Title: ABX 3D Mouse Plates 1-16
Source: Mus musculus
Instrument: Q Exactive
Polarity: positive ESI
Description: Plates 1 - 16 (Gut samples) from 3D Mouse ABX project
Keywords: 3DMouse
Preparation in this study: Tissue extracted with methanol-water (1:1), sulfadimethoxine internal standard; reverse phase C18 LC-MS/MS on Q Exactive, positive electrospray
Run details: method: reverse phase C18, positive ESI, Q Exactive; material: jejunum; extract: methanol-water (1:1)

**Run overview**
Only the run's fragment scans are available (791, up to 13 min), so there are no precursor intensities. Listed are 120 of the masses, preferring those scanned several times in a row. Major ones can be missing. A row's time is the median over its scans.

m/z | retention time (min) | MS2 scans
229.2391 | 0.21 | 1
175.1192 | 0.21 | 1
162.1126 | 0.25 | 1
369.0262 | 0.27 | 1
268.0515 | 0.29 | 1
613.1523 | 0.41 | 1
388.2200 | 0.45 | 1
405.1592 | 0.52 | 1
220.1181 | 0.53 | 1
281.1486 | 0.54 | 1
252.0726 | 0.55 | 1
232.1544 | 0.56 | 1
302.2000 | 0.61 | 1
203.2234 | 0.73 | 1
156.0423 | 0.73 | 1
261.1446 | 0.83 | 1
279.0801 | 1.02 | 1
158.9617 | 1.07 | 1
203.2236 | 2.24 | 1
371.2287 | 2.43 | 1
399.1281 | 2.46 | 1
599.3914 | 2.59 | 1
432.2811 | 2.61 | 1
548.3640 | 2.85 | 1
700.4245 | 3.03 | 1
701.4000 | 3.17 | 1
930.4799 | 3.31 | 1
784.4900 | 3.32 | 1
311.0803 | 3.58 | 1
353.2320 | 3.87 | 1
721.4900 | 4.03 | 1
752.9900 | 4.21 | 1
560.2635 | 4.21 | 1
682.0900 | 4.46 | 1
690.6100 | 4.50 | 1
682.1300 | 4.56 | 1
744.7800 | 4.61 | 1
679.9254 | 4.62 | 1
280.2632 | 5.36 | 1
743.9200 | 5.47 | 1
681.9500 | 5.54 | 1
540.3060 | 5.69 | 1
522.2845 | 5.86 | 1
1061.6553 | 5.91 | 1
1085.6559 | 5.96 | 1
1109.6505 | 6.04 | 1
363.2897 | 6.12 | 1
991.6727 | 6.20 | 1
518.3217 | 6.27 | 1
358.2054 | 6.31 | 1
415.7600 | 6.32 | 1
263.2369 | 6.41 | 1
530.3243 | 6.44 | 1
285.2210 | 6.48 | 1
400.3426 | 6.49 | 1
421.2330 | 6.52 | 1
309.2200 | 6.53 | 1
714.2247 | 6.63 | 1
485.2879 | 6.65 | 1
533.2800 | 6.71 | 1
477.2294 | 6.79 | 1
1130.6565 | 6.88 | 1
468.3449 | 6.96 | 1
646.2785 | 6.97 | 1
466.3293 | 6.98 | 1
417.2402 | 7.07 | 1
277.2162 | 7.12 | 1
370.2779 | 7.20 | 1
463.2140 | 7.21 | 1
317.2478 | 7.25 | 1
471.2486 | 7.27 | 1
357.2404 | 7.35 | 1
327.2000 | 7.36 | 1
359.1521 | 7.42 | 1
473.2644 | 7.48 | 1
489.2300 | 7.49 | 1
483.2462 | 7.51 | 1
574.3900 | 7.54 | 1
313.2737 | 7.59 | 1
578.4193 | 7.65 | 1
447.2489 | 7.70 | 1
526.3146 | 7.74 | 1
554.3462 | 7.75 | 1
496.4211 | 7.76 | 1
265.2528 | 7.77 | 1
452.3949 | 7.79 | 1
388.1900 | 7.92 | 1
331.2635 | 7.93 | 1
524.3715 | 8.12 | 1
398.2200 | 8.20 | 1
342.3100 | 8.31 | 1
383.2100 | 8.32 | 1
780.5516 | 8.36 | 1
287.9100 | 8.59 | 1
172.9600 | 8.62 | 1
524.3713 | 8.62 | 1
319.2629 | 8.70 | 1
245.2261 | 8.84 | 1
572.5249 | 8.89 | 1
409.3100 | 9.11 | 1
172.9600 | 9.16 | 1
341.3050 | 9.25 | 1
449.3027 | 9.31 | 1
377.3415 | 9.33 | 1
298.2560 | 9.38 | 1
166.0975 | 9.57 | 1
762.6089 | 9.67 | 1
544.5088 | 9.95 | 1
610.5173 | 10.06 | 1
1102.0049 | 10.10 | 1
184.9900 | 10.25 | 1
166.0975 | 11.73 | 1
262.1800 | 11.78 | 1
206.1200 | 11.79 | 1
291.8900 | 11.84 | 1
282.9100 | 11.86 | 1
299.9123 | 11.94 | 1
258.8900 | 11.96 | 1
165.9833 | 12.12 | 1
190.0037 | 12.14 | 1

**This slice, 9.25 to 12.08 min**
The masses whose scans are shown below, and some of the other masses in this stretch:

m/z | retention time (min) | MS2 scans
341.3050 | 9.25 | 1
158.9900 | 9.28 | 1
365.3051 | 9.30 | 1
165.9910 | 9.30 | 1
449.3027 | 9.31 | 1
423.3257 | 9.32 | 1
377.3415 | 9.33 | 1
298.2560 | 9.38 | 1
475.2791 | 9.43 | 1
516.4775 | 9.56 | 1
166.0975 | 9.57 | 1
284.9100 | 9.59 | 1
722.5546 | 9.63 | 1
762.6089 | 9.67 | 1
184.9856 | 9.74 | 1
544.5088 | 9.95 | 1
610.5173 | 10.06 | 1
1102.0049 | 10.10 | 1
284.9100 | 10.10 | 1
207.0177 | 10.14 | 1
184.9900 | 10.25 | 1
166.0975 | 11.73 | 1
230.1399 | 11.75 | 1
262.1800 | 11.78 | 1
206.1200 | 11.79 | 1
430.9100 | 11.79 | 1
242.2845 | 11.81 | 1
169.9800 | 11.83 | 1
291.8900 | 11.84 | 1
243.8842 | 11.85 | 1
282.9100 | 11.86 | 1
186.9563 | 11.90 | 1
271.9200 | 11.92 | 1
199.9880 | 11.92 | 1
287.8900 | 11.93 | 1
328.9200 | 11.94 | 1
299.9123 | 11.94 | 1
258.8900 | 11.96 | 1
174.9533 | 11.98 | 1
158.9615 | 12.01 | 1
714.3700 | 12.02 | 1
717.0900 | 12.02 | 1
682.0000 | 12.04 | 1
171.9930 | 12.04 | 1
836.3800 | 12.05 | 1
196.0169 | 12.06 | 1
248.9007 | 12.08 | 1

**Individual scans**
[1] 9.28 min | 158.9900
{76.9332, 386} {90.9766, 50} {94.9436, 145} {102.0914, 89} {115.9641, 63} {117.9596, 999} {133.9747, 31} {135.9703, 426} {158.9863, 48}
Reads as inorganic or metal-containing ion. Estimated probability 0.80.

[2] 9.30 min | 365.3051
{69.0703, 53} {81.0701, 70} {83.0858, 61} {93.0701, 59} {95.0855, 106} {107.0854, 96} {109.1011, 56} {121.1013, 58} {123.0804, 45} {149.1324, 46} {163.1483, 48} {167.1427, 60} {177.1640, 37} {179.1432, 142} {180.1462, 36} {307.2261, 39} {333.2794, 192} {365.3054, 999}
Tentatively CCCCCc1oc(CCCCCCCCCCC(=O)OC)c(C)c1C or a related isomer (C23H40O3, [M+H]+). Estimated probability 0.51.
Peak assignments:
365.3054 = C23H41O3+ precursor
333.2794 = C22H37O2+ (loss of CH4O)
307.2261 = C19H31O3+ (loss of C4H10)
179.1432 = C12H19O+
177.1640 = C13H21+
167.1427 = C11H19O+
163.1483 = C12H19+
149.1324 = C11H17+
123.0804 = C8H11O+
121.1013 = C9H13+
109.1011 = C8H13+
107.0854 = C8H11+
95.0855 = C7H11+
93.0701 = C7H9+
83.0858 = C6H11+
81.0701 = C6H9+
69.0703 = C5H9+
Chance of each structure for C23H40O3 [M+H]+:
CCCCCc1oc(CCCCCCCCCCC(=O)OC)c(C)c1C (0.41)
not listed (0.59)

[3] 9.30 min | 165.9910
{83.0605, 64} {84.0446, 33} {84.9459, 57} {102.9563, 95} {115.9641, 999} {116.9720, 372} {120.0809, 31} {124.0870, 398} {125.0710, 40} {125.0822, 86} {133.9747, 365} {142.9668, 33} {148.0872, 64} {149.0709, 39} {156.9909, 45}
Reads as inorganic or metal-containing ion. Estimated probability 0.80.

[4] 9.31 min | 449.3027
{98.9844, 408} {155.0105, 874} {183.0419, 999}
Formula candidates: C23H46O6P+, score 0.67. Top candidate: [M+H]+ of C23H45O6P. Under C23H46O6P+: assigned ions: 183.0419 C5H12O5P+, 155.0105 C3H8O5P+, 98.9844 H4O4P+.

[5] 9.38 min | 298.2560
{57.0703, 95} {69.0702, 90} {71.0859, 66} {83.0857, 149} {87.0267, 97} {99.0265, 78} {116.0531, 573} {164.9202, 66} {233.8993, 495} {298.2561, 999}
The ion is C18H36NS+. This scan alone may not settle the call. Estimated probability 0.95.
Peak assignments:
298.2561 = C18H36NS+ precursor
116.0531 = C5H10NS+
99.0265 = C5H7S+
87.0267 = C4H7S+
83.0857 = C6H11+
71.0859 = C5H11+
69.0702 = C5H9+
57.0703 = C4H9+

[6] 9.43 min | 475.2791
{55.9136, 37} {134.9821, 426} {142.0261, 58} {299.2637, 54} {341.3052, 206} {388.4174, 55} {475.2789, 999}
Tentatively CCCCCCCCCCCCCCCCCC(=O)OCC(O)COP(=O)(O)OC or a related isomer (C22H45O7P, [M+Na]+). Estimated probability 0.61.
Peak assignments:
475.2789 = C22H45NaO7P+ precursor
341.3052 = C21H41O3+
142.0261 = C6H6O4+•
134.9821 = CH5NaO4P+

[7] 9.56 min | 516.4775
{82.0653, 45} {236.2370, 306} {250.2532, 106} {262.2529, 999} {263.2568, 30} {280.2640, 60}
A weak lead: Cer 34:3;O2, C34H63NO3, [M+H-H2O]+. Estimated probability 0.57.
Peak assignments:
280.2640 = C18H34NO+
262.2529 = C18H32N+
250.2532 = C17H32N+
236.2370 = C16H30N+
82.0653 = C5H8N+

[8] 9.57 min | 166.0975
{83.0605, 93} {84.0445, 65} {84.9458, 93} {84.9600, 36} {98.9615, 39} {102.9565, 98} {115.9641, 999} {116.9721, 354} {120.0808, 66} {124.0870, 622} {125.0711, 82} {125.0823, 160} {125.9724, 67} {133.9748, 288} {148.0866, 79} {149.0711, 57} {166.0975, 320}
Best ion formula, uncertain: C8H12N3O+. This spectrum alone may not be enough to confirm it. Some main peaks are unassigned, so the spectrum may be mixed.

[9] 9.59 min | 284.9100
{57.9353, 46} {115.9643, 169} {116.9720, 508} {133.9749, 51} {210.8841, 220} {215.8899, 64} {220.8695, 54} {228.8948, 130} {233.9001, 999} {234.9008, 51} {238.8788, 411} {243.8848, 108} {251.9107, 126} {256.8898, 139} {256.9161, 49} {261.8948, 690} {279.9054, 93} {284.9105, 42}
Reads as inorganic or metal-containing ion. Estimated probability 0.80.

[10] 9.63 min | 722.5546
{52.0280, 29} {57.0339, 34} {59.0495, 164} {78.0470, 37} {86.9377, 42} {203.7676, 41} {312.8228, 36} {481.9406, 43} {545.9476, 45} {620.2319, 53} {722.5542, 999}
A weak lead: HexCer 34:1;O2, C40H77NO8, [M+Na]+. Another ion of the same compound would help confirm this. Estimated probability 0.69.
Peak assignments:
722.5542 = C40H77NNaO8+ precursor
78.0470 = C6H6+•
59.0495 = C3H7O+
57.0339 = C3H5O+

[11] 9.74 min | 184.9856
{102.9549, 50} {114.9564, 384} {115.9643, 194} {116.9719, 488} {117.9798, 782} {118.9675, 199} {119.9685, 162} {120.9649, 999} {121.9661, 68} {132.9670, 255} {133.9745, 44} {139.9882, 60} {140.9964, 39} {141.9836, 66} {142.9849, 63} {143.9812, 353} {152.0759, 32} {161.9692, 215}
Reads as inorganic or metal-containing ion. This scan alone may not settle the call. Estimated probability 0.78.

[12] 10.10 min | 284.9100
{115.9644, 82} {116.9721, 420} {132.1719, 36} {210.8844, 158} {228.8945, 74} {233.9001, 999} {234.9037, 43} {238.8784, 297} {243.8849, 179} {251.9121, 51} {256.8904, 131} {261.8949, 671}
Reads as inorganic or metal-containing ion. Estimated probability 0.80.

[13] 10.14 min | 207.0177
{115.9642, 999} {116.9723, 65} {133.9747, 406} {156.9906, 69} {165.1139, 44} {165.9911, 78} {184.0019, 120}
Reads as inorganic or metal-containing ion. This scan alone may not settle the call. Estimated probability 0.78.

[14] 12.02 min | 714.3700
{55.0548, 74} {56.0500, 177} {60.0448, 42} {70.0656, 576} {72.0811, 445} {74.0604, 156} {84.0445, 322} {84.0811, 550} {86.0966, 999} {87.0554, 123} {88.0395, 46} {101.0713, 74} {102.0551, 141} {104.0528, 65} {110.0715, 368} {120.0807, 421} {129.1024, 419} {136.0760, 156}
Small ions: 136.0760 C8H10NO+, 129.1024 C6H13N2O+, 120.0807 C8H10N+, 110.0715 C5H8N3+, 102.0551 C4H8NO2+, 101.0713 C4H9N2O+, 87.0554 C3H7N2O+, 86.0966 C5H12N+, 84.0811 C5H10N+, 84.0445 C4H6NO+, 74.0604 C3H8NO+, 72.0811 C4H10N+, 70.0656 C4H8N+, 56.0500 C3H6N+, 55.0548 C4H7+. Often a marker: 136.0760 (tyrosine immonium), 120.0807 (phenylalanine immonium), 110.0715 (histidine immonium); isomers are possible.

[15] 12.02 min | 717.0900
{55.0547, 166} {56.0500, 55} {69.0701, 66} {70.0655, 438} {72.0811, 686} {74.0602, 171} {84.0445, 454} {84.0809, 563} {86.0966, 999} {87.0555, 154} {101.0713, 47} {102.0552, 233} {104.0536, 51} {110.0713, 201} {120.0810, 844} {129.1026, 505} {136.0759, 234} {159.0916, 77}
Small ions: 159.0916 C10H11N2+, 136.0759 C8H10NO+, 129.1026 C6H13N2O+, 120.0810 C8H10N+, 110.0713 C5H8N3+, 102.0552 C4H8NO2+, 87.0555 C3H7N2O+, 86.0966 C5H12N+, 84.0809 C5H10N+, 84.0445 C4H6NO+, 74.0602 C3H8NO+, 72.0811 C4H10N+, 70.0655 C4H8N+, 69.0701 C5H9+, 56.0500 C3H6N+, 55.0547 C4H7+. Often a marker: 136.0759 (tyrosine immonium), 120.0810 (phenylalanine immonium), 110.0713 (histidine immonium); isomers are possible.

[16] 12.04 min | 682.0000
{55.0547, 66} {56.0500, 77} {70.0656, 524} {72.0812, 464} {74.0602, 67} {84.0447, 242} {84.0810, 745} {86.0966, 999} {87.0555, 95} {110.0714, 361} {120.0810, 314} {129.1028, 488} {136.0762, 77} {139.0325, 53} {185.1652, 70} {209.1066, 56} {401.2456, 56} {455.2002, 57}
Small ions: 136.0762 C8H10NO+, 129.1028 C6H13N2O+, 120.0810 C8H10N+, 110.0714 C5H8N3+, 87.0555 C3H7N2O+, 86.0966 C5H12N+, 84.0810 C5H10N+, 84.0447 C4H6NO+, 74.0602 C3H8NO+, 72.0812 C4H10N+, 70.0656 C4H8N+, 56.0500 C3H6N+, 55.0547 C4H7+. Often a marker: 120.0810 (phenylalanine immonium), 110.0714 (histidine immonium), 86.0966 (leucine or isoleucine immonium); isomers are possible.

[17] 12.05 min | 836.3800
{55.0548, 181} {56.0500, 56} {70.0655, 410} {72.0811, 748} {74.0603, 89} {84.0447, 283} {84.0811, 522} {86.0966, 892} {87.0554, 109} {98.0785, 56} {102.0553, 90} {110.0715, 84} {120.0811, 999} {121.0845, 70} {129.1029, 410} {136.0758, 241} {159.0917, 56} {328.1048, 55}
Small ions: 159.0917 C10H11N2+, 136.0758 C8H10NO+, 129.1029 C6H13N2O+, 120.0811 C8H10N+, 110.0715 C5H8N3+, 102.0553 C4H8NO2+, 87.0554 C3H7N2O+, 86.0966 C5H12N+, 84.0811 C5H10N+, 84.0447 C4H6NO+, 74.0603 C3H8NO+, 72.0811 C4H10N+, 70.0655 C4H8N+, 56.0500 C3H6N+, 55.0548 C4H7+. Often a marker: 136.0758 (tyrosine immonium), 120.0811 (phenylalanine immonium), 86.0966 (leucine or isoleucine immonium); isomers are possible.

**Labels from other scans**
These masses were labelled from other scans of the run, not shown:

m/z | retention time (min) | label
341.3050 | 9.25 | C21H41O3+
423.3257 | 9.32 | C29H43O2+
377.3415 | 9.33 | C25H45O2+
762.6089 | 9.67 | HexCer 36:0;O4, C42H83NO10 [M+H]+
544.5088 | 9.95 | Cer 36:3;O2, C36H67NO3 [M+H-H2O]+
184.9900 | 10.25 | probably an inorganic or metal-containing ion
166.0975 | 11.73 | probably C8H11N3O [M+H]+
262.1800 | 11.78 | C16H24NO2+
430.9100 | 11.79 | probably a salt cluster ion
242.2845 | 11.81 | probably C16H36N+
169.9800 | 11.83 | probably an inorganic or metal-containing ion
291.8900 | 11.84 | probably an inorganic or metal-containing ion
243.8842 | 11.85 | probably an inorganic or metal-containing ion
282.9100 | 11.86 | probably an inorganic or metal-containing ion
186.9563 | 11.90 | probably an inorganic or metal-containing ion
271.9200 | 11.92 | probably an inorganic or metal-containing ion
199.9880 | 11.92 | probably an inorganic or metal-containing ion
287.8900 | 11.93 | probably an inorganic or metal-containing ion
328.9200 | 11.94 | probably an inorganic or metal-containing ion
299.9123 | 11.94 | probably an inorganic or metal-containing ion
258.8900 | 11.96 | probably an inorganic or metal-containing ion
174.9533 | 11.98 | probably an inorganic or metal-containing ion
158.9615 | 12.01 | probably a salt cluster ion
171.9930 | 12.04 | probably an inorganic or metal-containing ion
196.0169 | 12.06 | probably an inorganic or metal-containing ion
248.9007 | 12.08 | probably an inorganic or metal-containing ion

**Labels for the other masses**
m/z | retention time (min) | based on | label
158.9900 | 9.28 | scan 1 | probably an inorganic or metal-containing ion
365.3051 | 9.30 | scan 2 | tentatively CCCCCc1oc(CCCCCCCCCCC(=O)OC)c(C)c1C or an isomer, C23H40O3 [M+H]+
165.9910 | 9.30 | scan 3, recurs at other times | probably an inorganic or metal-containing ion (perhaps background, or a peak's tail)
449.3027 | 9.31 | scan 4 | not assigned
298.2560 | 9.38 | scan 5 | probably C18H36NS+
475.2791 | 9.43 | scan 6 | tentatively CCCCCCCCCCCCCCCCCC(=O)OCC(O)COP(=O)(O)OC or an isomer, C22H45O7P [M+Na]+
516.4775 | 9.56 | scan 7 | tentatively Cer 34:3;O2, C34H63NO3 [M+H-H2O]+
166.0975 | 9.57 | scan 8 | tentatively C8H12N3O+ (the spectrum may be mixed)
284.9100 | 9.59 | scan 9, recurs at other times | probably an inorganic or metal-containing ion (perhaps background, or a peak's tail)
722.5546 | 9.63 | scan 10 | tentatively HexCer 34:1;O2, C40H77NO8 [M+Na]+
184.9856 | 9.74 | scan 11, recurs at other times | probably an inorganic or metal-containing ion (perhaps background, or a peak's tail)
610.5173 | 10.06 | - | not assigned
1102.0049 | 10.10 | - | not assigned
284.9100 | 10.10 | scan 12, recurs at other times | probably an inorganic or metal-containing ion (perhaps background, or a peak's tail)
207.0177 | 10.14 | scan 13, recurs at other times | probably an inorganic or metal-containing ion (perhaps background, or a peak's tail)
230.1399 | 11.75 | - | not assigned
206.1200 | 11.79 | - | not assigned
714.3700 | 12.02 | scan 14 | not assigned
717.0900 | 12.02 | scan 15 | not assigned
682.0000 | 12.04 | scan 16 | not assigned
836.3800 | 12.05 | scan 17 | not assigned